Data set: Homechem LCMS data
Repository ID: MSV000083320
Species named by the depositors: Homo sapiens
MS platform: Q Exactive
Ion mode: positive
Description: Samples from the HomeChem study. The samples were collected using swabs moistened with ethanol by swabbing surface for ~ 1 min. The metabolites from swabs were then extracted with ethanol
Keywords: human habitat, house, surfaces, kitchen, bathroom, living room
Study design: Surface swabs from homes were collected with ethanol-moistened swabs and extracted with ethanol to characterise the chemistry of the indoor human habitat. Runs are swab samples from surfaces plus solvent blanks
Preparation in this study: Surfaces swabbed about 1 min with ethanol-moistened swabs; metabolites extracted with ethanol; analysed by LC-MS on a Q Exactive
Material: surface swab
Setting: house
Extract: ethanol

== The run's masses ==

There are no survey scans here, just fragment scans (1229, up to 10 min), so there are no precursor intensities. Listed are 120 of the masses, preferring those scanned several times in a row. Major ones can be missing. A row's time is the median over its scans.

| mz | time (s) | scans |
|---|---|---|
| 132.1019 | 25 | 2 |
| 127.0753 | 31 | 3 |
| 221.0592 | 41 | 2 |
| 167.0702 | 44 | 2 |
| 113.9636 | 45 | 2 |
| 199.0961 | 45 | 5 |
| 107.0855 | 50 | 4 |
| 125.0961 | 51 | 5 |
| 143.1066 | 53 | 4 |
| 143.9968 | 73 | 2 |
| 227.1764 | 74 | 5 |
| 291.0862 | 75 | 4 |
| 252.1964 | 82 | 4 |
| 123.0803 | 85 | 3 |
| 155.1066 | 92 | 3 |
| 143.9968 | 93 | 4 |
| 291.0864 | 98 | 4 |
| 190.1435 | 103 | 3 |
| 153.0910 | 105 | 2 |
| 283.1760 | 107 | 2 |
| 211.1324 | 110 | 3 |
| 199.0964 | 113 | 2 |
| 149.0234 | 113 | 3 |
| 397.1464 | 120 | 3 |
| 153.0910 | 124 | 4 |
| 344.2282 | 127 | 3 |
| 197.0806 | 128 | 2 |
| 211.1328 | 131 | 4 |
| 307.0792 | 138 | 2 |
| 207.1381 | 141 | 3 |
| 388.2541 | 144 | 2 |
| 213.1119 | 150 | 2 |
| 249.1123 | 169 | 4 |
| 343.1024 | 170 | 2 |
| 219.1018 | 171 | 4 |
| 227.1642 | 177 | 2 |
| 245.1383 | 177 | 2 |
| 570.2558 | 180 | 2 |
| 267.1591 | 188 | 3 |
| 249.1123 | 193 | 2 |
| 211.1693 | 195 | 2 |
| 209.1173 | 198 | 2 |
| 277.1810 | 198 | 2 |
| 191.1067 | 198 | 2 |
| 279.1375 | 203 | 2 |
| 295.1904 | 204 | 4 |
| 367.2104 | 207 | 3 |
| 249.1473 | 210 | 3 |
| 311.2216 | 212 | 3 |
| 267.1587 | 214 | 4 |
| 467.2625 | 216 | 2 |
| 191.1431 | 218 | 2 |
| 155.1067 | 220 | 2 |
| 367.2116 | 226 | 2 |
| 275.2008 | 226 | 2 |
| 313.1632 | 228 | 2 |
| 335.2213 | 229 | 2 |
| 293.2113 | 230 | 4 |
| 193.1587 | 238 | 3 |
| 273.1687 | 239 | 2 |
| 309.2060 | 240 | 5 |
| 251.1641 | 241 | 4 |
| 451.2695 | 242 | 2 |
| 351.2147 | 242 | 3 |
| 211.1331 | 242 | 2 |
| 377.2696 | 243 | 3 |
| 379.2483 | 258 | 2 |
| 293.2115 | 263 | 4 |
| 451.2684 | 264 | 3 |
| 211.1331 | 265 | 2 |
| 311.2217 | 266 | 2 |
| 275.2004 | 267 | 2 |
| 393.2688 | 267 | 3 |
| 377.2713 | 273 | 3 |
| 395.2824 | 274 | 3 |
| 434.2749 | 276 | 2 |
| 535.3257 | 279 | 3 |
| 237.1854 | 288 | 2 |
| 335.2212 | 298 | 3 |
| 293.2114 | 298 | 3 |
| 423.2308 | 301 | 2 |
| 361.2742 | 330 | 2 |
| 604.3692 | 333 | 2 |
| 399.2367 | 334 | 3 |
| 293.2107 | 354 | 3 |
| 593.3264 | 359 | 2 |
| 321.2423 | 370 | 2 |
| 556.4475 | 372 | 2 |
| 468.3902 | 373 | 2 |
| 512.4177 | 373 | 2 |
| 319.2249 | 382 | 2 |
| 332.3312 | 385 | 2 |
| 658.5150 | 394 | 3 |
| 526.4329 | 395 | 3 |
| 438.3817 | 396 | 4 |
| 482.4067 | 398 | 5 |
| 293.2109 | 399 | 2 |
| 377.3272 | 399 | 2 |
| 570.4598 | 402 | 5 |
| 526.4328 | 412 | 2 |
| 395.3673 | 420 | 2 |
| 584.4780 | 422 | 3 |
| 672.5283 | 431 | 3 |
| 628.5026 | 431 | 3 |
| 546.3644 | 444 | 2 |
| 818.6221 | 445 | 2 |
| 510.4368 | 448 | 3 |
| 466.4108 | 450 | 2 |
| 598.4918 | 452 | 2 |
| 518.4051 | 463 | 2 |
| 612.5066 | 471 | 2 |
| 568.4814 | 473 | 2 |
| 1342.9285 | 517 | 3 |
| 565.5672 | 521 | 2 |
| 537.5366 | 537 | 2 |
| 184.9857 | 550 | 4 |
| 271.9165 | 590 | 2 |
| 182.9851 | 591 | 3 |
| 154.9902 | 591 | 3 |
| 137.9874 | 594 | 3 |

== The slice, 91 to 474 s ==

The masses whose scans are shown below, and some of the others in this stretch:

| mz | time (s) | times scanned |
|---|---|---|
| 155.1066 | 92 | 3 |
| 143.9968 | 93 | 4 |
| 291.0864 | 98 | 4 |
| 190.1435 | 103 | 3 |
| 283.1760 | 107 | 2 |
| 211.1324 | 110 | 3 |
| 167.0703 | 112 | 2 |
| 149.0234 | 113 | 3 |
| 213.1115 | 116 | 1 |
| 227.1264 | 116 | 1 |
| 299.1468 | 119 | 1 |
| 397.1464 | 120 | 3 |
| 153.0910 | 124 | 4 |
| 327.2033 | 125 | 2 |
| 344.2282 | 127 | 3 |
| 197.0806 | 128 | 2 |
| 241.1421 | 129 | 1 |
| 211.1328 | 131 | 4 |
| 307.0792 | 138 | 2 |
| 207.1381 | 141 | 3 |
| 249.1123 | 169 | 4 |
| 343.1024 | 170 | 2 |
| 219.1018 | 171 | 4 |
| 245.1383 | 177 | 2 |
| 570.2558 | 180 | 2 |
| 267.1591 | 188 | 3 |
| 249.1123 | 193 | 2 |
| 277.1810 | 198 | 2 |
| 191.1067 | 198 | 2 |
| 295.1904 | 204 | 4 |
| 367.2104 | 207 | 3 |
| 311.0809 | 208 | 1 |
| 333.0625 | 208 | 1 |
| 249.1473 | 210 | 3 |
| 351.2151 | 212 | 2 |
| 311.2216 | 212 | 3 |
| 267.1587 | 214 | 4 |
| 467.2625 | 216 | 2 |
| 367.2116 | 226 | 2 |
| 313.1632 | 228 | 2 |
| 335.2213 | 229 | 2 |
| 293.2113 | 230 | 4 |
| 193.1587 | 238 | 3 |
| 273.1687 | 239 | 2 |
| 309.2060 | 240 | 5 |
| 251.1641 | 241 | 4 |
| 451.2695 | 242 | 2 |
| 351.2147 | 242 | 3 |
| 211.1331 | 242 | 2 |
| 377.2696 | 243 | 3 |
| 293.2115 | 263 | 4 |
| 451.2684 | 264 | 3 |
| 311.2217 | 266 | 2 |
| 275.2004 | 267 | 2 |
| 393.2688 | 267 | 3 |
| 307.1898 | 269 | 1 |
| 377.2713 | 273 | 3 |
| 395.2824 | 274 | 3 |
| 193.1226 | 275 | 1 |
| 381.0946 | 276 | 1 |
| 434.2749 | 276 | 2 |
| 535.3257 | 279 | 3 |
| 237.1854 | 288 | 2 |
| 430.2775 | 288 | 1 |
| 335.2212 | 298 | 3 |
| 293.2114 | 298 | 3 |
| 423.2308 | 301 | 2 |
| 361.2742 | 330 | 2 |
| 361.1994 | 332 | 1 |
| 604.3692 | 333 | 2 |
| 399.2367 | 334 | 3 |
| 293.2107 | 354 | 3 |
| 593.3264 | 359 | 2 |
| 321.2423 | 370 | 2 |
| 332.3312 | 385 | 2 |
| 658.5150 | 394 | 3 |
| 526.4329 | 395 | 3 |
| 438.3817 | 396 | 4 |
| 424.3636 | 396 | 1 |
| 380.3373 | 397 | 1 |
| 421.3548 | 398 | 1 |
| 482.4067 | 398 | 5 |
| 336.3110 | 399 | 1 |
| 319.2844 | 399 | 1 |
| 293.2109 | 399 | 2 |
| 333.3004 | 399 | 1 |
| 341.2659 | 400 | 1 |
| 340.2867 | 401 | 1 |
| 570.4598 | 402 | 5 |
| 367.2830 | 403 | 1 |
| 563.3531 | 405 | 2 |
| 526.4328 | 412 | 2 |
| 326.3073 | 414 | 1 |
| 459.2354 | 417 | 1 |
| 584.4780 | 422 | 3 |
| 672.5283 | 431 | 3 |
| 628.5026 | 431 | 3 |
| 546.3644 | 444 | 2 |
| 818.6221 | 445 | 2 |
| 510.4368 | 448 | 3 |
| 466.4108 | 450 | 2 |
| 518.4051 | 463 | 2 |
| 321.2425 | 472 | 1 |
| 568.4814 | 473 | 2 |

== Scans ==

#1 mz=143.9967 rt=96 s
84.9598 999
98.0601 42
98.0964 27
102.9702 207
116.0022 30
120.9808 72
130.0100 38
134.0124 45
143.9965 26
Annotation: Likely inorganic or metal-containing ion. (p = 0.80)

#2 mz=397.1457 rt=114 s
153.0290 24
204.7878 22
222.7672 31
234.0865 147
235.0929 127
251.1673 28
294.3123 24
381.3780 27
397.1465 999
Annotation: Ion formula probably C17H26NaO9+. This scan alone may not settle the call.

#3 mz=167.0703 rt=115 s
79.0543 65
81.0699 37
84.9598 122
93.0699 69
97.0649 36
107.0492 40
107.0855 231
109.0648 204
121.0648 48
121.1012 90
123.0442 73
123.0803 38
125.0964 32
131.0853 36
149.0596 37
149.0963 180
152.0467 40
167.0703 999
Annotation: Assigned product ions: 123.0442 C7H7O2+, 109.0648 C7H9O+, 93.0699 C7H9+. Ion C9H11O3+, likely [M+H]+ of C9H10O3; structure open. (p = 0.84)

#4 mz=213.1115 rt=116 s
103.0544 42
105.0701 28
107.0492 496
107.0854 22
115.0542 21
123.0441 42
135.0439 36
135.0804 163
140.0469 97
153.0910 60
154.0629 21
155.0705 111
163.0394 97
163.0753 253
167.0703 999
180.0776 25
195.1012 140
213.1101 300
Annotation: Assigned ions: 167.0703 C9H11O3+, 107.0492 C7H7O+. Tentatively 4-(3-hydroxypropyl)-2,6-dimethoxyphenol, COc1cc(CCCO)cc(OC)c1O (C11H16O4, [M+H]+). (p = 0.66). Class: Phenols.
Structure candidates for C11H16O4 [M+H]+, most likely first: 4-(3-hydroxypropyl)-2,6-dimethoxyphenol, COc1cc(CCCO)cc(OC)c1O, p=0.66 | something else, p=0.34

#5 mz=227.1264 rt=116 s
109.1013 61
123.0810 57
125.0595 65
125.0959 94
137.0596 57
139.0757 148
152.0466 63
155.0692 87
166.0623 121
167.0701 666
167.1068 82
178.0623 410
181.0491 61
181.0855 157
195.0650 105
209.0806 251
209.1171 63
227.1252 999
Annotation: Mass differences fit C2H6O to 181.0855. Small ions: 167.1068 C10H15O2+, 139.0757 C8H11O2+, 125.0959 C8H13O+, 125.0595 C7H9O2+, 109.1013 C8H13+.

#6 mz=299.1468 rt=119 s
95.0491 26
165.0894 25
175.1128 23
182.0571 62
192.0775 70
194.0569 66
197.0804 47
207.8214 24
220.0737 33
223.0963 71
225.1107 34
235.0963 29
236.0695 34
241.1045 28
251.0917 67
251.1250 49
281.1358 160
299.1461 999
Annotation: The ion is C13H24NaO6+. This scan alone may not settle the call.

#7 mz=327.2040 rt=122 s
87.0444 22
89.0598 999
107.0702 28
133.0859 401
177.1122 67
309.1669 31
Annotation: Small ions: 133.0859 C6H13O3+, 89.0598 C4H9O2+.

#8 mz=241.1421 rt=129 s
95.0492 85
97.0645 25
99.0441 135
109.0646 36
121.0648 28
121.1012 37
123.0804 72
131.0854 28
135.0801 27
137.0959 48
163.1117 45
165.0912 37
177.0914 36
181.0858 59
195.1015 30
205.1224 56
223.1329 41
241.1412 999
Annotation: Small ions: 163.1117 C11H15O+, 137.0959 C9H13O+, 123.0804 C8H11O+, 99.0441 C5H7O2+, 95.0492 C6H7O+.

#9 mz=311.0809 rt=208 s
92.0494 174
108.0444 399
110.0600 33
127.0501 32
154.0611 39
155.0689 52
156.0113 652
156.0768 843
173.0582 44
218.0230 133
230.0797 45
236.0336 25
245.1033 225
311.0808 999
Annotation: Fragments: 156.0768 C6H10N3O2+, 156.0113 C6H6NO2S+. [M+H]+, C12H14N4O4S, COc1cc(NS(=O)(=O)c2ccc(N)cc2)nc(OC)n1, Sulfadimethoxine [level 2]. (Benzenoids > Benzene and substituted derivatives)

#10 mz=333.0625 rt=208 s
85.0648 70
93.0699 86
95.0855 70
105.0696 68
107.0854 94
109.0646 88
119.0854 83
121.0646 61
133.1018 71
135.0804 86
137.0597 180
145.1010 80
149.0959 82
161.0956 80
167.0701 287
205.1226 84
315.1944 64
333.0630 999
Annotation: Appears at about the same time as scan 9, and together they fit one molecule, C12H14N4O4S, as [M+H]+ there and [M+Na]+ here. Tentatively Sulfadimethoxine, COc1cc(NS(=O)(=O)c2ccc(N)cc2)nc(OC)n1 (C12H14N4O4S, [M+Na]+). (p = 0.62) Class: Benzene and substituted derivatives. Another ion of the same compound would help confirm this.

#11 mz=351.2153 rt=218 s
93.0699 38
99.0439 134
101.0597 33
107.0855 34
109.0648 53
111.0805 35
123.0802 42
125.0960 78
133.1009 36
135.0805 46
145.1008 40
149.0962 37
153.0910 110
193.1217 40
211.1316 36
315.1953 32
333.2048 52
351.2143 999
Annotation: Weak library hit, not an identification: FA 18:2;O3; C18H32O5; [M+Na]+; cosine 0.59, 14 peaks. Formula candidates: C18H32NaO5+ 0.10. Mass differences fit H2O to 333.2048, 2 H2O to 315.1953. Small ions: 135.0805 C9H11O+, 125.0960 C8H13O+, 123.0802 C8H11O+, 109.0648 C7H9O+, 99.0439 C5H7O2+.

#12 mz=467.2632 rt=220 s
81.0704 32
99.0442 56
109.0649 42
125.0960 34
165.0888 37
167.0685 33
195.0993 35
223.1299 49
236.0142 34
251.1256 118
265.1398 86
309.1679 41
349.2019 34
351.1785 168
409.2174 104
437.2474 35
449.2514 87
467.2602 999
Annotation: Ion C23H40NaO8+, likely [M+Na]+ of C23H40O8; structure open. This scan alone may not settle the call. (p = 0.73)

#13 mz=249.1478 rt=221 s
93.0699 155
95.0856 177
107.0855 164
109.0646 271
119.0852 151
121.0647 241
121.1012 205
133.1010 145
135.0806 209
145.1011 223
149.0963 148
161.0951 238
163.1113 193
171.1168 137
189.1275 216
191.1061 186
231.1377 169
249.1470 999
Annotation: Mass differences fit H2O to 231.1377, C2H4O2 to 189.1275. Small ions: 145.1011 C11H13+, 135.0806 C9H11O+, 121.1012 C9H13+, 121.0647 C8H9O+, 109.0646 C7H9O+.

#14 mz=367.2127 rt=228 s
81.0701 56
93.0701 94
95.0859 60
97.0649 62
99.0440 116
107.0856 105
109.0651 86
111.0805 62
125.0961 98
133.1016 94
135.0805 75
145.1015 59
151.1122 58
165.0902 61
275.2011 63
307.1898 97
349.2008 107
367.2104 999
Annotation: Peaks explained: 349.2008 C20H29O5+, 125.0961 C8H13O+, 107.0856 C8H11+, 99.0440 C5H7O2+. Ion formula probably C20H31O6+. (p = 0.67)

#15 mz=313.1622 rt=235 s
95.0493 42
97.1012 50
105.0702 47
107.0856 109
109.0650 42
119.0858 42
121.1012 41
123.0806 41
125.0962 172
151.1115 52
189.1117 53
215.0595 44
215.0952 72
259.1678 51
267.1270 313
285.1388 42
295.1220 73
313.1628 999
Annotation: The ion is C14H26NaO6+. Another ion of the same compound would help confirm this.

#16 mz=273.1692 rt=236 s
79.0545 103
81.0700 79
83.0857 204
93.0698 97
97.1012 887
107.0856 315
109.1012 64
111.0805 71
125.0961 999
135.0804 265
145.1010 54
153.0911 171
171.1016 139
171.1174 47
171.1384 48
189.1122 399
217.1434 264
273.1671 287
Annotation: Assigned ions: 217.1434 C11H21O4+, 189.1122 C9H17O4+, 135.0804 C9H11O+, 125.0961 C8H13O+, 107.0856 C8H11+, 97.1012 C7H13+. Ion C14H25O5+, likely [M+H]+ of C14H24O5; structure open. (p = 0.83)

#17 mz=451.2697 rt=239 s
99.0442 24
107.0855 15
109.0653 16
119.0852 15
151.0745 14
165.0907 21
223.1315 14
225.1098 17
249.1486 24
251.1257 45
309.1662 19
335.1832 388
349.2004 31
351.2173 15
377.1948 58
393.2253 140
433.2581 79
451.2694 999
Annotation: Mass differences fit H2O to 433.2581. Small ions: 99.0442 C5H7O2+.

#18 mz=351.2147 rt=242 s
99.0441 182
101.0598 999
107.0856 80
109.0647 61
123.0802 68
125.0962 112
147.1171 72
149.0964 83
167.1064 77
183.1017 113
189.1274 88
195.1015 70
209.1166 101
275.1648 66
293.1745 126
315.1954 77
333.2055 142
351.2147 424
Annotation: Formula candidates: C18H32NaO5+ 0.40. Small ions: 149.0964 C10H13O+, 125.0962 C8H13O+, 107.0856 C8H11+, 101.0598 C5H9O2+, 99.0441 C5H7O2+.

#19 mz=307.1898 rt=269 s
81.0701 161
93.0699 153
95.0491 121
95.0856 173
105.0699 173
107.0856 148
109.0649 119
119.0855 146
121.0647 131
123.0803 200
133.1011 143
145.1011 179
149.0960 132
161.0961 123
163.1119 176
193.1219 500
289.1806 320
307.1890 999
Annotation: The ion is C18H27O4+. This scan alone may not settle the call. (p = 0.95)

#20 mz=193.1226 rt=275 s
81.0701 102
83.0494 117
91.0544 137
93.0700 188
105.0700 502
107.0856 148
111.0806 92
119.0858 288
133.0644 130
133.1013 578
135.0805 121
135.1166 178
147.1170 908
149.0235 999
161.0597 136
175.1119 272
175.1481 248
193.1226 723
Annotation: Peaks explained: 147.1170 C11H15+, 133.1013 C10H13+, 105.0700 C8H9+. The ion is C12H17O2+. (p = 1.00).
Structure candidates for C12H18O3 [M+H-H2O]+, most likely first: Jasmonic acid, CCC=CCC1C(=O)CCC1CC(=O)O, p=0.13 | something else, p=0.87

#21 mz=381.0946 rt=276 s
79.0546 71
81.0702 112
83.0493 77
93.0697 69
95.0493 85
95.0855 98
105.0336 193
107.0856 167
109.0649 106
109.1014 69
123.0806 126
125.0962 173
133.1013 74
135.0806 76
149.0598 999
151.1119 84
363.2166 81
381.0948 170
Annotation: Formula candidates: C14H22O10P+ 0.58; C19H18NaO7+ 0.20; C25H17O2S+ 0.08. If C14H22O10P+: assigned product ions: 149.0598 C9H9O2+, 105.0336 C7H5O+.

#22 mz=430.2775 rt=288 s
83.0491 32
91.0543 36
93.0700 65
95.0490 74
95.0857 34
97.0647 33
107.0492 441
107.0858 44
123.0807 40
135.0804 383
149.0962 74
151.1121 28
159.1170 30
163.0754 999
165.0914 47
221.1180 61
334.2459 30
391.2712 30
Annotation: Ion formula probably C20H41NNaO7+. Another ion of the same compound would help confirm this. (p = 0.86)

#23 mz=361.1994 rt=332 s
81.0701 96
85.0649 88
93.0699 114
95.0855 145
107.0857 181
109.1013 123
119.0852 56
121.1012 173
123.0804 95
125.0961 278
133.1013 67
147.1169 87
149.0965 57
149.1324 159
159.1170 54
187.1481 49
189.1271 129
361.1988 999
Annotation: Ion formula probably C19H30NaO5+. Another ion of the same compound would help confirm this. (p = 0.90)

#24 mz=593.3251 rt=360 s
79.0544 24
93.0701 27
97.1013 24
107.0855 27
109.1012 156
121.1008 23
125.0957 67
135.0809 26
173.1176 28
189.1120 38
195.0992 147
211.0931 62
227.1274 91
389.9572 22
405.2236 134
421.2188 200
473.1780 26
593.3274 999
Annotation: Small ions: 173.1176 C9H17O3+, 125.0957 C8H13O+, 109.1012 C8H13+, 107.0855 C8H11+, 93.0701 C7H9+.

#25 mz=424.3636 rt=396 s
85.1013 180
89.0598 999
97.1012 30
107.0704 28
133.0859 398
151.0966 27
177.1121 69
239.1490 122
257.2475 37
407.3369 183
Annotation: Fragments: 407.3369 C22H47O6+, 239.1490 C10H23O6+, 85.1013 C6H13+. Likely Laureth-5, CCCCCCCCCCCCOCCOCCOCCOCCOCCO or a close isomer (C22H46O6, [M+NH4]+). (p = 0.82) Class: Organooxygen compounds.

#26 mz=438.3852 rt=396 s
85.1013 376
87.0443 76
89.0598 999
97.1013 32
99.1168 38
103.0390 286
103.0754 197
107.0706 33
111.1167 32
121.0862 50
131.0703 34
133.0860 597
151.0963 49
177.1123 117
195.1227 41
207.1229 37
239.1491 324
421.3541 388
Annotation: Small ions: 133.0860 C6H13O3+, 103.0754 C5H11O2+, 103.0390 C4H7O3+, 89.0598 C4H9O2+, 85.1013 C6H13+.

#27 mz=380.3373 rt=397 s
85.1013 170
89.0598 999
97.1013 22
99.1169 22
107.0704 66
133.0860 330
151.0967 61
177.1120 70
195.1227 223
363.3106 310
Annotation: Fragment formulas: 363.3106 C20H43O5+, 195.1227 C8H19O5+. Likely 3,6,9,12-Tetraoxatetracosan-1-ol, CCCCCCCCCCCCOCCOCCOCCOCCO or a close isomer (C20H42O5, [M+NH4]+). (p = 0.83) Class: Organooxygen compounds.

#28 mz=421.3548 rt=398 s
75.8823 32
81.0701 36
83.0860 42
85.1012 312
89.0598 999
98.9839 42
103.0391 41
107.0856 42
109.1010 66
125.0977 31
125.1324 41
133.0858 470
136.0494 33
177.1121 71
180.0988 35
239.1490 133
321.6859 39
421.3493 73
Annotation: Small ions: 133.0858 C6H13O3+, 109.1010 C8H13+, 89.0598 C4H9O2+, 85.1012 C6H13+.

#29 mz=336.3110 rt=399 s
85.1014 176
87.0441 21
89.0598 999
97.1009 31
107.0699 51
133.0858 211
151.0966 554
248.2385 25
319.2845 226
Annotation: Fragment formulas: 319.2845 C18H39O4+, 151.0966 C6H15O4+. Likely Triethylene Glycol Monododecyl Ether, CCCCCCCCCCCCOCCOCCOCCO or a close isomer (C18H38O4, [M+NH4]+). (p = 0.72) Class: Organooxygen compounds.

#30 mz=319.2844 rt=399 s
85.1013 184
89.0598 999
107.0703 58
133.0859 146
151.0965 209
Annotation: Comes out with scan 29, and the two masses fit one molecule, C18H38O4, as [M+NH4]+ there and [M+H]+ here. Fragment formulas: 151.0965 C6H15O4+, 85.1013 C6H13+. Neutral formula C18H38O4 ([M+H]+); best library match Triethylene Glycol Monododecyl Ether, SMILES OCCOCCOCCOCCCCCCCCCCCC. The spectrum does not place double bonds or branches.

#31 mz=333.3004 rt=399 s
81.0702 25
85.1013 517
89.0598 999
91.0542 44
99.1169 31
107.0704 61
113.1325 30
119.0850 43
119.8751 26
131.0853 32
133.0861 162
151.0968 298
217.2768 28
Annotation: Fragments: 151.0968 C6H15O4+, 85.1013 C6H13+. Tentatively 2-[2-(2-tridecoxyethoxy)ethoxy]ethanol, CCCCCCCCCCCCCOCCOCCOCCO or a related isomer (C19H40O4, [M+H]+). (p = 0.62) Class: Organooxygen compounds.

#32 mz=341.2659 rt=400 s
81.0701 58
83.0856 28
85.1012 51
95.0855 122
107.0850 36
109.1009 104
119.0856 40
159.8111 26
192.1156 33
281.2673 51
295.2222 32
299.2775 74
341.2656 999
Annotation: Elutes with scan 29, and together they fit one molecule, C18H38O4, as [M+NH4]+ there and [M+Na]+ here. Likely Triethylene Glycol Monododecyl Ether, CCCCCCCCCCCCOCCOCCOCCO or a close isomer (C18H38O4, [M+Na]+). (p = 0.74) Class: Organooxygen compounds. Another ion of the same compound would help confirm this.

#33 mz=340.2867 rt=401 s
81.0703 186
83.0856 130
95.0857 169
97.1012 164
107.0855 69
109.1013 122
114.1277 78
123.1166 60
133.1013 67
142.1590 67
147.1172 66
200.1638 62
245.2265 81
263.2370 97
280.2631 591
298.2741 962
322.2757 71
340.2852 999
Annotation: Small ions: 109.1013 C8H13+, 97.1012 C7H13+, 95.0857 C7H11+, 83.0856 C6H11+, 81.0703 C6H9+.

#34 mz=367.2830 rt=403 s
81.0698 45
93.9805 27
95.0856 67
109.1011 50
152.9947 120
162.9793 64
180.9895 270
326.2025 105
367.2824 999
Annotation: Ion formula probably C22H39O4+. This scan alone may not settle the call.

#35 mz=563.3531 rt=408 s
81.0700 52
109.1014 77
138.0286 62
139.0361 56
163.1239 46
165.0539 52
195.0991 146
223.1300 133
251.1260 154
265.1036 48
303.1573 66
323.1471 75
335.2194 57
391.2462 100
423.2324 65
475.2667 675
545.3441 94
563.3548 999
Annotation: Small ions: 109.1014 C8H13+, 81.0700 C6H9+.

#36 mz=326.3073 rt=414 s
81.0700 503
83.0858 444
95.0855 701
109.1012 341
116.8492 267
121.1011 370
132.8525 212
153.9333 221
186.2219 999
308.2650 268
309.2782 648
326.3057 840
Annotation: Small ions: 121.1011 C9H13+, 109.1012 C8H13+, 95.0855 C7H11+, 83.0858 C6H11+, 81.0700 C6H9+.

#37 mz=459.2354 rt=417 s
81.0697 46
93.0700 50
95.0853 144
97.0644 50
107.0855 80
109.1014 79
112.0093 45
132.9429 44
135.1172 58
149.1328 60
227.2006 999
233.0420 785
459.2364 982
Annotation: Assigned ions: 233.0420 C10H10NaO5+, 227.2006 C14H27O2+, 95.0853 C7H11+. Ion formula probably C24H36NaO7+. (p = 0.65).
Structure candidates for C24H36O7 [M+Na]+, most likely first: CCCCCCCCCCCC(=O)OCCOC(=O)c1ccccc1C(=O)OCCO (in silico), p=0.12 | something else, p=0.88

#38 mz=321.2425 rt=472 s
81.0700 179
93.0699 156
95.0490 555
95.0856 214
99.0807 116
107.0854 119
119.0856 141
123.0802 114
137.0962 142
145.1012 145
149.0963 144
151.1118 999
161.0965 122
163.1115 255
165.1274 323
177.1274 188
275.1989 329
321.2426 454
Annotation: Fragments: 177.1274 C12H17O+, 165.1274 C11H17O+, 163.1115 C11H15O+, 151.1118 C10H15O+, 95.0856 C7H11+, 95.0490 C6H7O+. Ion C20H33O3+, likely [M+H]+ of C20H32O3; structure open. (p = 0.86)

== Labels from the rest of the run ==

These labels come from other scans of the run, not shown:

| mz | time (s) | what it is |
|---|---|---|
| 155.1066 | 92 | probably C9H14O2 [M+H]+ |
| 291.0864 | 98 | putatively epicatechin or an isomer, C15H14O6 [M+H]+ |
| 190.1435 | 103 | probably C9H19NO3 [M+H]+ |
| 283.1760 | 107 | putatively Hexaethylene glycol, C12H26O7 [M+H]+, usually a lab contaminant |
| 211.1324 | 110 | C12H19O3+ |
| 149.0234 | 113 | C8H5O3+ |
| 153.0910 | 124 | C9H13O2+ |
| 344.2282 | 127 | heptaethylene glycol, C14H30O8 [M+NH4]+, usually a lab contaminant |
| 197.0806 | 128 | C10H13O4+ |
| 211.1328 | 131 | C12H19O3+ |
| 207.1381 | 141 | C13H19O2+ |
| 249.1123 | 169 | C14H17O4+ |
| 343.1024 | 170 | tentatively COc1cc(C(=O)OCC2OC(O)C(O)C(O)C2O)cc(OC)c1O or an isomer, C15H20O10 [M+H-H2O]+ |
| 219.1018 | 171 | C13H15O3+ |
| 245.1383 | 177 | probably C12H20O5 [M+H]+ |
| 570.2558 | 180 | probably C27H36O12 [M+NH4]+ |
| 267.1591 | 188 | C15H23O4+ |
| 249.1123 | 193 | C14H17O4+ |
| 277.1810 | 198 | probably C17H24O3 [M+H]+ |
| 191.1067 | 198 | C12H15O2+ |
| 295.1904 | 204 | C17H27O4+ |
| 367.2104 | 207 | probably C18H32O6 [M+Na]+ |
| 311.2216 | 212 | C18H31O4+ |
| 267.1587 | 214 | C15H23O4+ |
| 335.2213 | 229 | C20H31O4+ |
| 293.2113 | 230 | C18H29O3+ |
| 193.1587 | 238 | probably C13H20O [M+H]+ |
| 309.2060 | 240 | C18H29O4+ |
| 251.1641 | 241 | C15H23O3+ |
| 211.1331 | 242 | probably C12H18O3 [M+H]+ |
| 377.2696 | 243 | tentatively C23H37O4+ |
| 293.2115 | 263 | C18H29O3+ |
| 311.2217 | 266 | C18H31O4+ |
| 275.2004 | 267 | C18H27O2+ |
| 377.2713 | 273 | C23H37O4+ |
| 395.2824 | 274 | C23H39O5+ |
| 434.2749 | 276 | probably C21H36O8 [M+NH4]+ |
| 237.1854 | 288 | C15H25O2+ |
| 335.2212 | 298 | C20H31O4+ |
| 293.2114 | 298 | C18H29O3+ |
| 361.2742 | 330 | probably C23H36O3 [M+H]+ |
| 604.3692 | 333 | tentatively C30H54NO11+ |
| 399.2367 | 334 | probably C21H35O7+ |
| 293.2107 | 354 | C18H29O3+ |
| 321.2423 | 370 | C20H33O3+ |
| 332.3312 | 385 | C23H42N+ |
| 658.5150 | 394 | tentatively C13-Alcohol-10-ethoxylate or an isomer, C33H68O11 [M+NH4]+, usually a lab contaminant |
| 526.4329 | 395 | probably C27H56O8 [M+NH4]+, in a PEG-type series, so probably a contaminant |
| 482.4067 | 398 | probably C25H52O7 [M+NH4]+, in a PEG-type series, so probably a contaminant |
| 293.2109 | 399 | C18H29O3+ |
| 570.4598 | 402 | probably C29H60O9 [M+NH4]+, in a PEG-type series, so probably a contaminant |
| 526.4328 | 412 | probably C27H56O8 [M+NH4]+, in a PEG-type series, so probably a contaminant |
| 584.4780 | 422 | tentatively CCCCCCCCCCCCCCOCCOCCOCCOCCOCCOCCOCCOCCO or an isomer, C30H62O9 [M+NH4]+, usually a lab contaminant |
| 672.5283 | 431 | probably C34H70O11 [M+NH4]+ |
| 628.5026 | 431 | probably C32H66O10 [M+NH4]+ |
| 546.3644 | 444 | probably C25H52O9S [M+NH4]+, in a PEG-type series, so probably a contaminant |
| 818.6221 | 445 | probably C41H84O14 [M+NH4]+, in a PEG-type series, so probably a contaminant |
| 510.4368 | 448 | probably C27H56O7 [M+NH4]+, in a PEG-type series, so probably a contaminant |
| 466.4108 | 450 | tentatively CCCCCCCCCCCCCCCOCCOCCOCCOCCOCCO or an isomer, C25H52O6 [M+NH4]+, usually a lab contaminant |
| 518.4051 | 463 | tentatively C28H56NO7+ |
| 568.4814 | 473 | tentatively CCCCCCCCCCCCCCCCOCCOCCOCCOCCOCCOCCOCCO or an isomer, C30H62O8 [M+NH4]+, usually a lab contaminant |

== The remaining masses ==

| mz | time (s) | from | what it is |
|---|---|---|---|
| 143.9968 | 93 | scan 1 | probably an inorganic or metal-containing ion |
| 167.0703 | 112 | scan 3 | probably C9H10O3 [M+H]+ |
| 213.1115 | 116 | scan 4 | tentatively 4-(3-hydroxypropyl)-2,6-dimethoxyphenol, C11H16O4 [M+H]+ |
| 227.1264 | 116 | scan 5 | not assigned |
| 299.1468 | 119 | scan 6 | probably C13H24NaO6+ |
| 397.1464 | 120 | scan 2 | tentatively C17H26NaO9+ |
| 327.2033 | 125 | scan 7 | not assigned |
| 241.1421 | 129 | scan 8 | not assigned |
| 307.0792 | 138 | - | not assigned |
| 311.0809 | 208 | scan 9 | putatively Sulfadimethoxine, C12H14N4O4S [M+H]+, often an added standard |
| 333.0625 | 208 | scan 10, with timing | probably [M+Na]+ of the molecule that gives 311.0809 (putatively Sulfadimethoxine), often an added standard |
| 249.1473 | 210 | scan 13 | not assigned |
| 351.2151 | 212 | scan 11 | not assigned |
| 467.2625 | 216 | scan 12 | probably C23H40O8 [M+Na]+ |
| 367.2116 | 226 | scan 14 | tentatively C20H31O6+ |
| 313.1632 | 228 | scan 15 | probably C14H26NaO6+ |
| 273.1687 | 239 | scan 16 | probably C14H24O5 [M+H]+ |
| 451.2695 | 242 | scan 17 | not assigned |
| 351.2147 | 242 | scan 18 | not assigned |
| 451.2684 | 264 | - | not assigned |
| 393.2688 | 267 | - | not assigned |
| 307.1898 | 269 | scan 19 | probably C18H27O4+ |
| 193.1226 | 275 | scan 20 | C12H17O2+ |
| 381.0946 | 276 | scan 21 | not assigned |
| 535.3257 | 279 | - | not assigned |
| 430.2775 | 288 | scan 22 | tentatively C20H41NNaO7+ |
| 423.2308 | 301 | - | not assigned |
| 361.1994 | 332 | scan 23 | tentatively C19H30NaO5+ |
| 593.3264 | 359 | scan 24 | not assigned |
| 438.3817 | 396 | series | probably a PEG-type polymer or detergent, in a series 44.026 Da apart in neutral mass |
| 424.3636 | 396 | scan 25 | likely Laureth-5 or an isomer, C22H46O6 [M+NH4]+, usually a lab contaminant |
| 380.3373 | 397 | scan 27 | likely 3,6,9,12-Tetraoxatetracosan-1-ol or an isomer, C20H42O5 [M+NH4]+, usually a lab contaminant |
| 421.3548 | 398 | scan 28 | not assigned |
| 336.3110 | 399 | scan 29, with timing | probably [M+NH4]+ of the molecule that gives 319.2844 (putatively Triethylene Glycol Monododecyl Ether or an isomer), usually a lab contaminant |
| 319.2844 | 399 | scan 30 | putatively Triethylene Glycol Monododecyl Ether or an isomer, C18H38O4 [M+H]+, usually a lab contaminant |
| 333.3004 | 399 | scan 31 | tentatively 2-[2-(2-tridecoxyethoxy)ethoxy]ethanol or an isomer, C19H40O4 [M+H]+, usually a lab contaminant |
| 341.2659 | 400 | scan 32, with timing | probably [M+Na]+ of the molecule that gives 319.2844 (putatively Triethylene Glycol Monododecyl Ether or an isomer), usually a lab contaminant |
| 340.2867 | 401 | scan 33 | not assigned |
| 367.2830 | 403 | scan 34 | tentatively C22H39O4+ |
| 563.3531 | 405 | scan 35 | not assigned |
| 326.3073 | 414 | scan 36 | not assigned |
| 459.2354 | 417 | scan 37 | tentatively C24H36NaO7+ |
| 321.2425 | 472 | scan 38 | probably C20H32O3 [M+H]+ |

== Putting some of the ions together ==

- At 208 s, 2 masses probably come from one molecule, putatively Sulfadimethoxine (C12H14N4O4S), often an added standard: 311.0809 [M+H]+ and 333.0625 [M+Na]+.
- At 399 s, 3 masses probably come from one molecule, putatively Triethylene Glycol Monododecyl Ether or an isomer (C18H38O4), usually a lab contaminant: 319.2844 [M+H]+, 341.2659 [M+Na]+ and 336.3110 [M+NH4]+.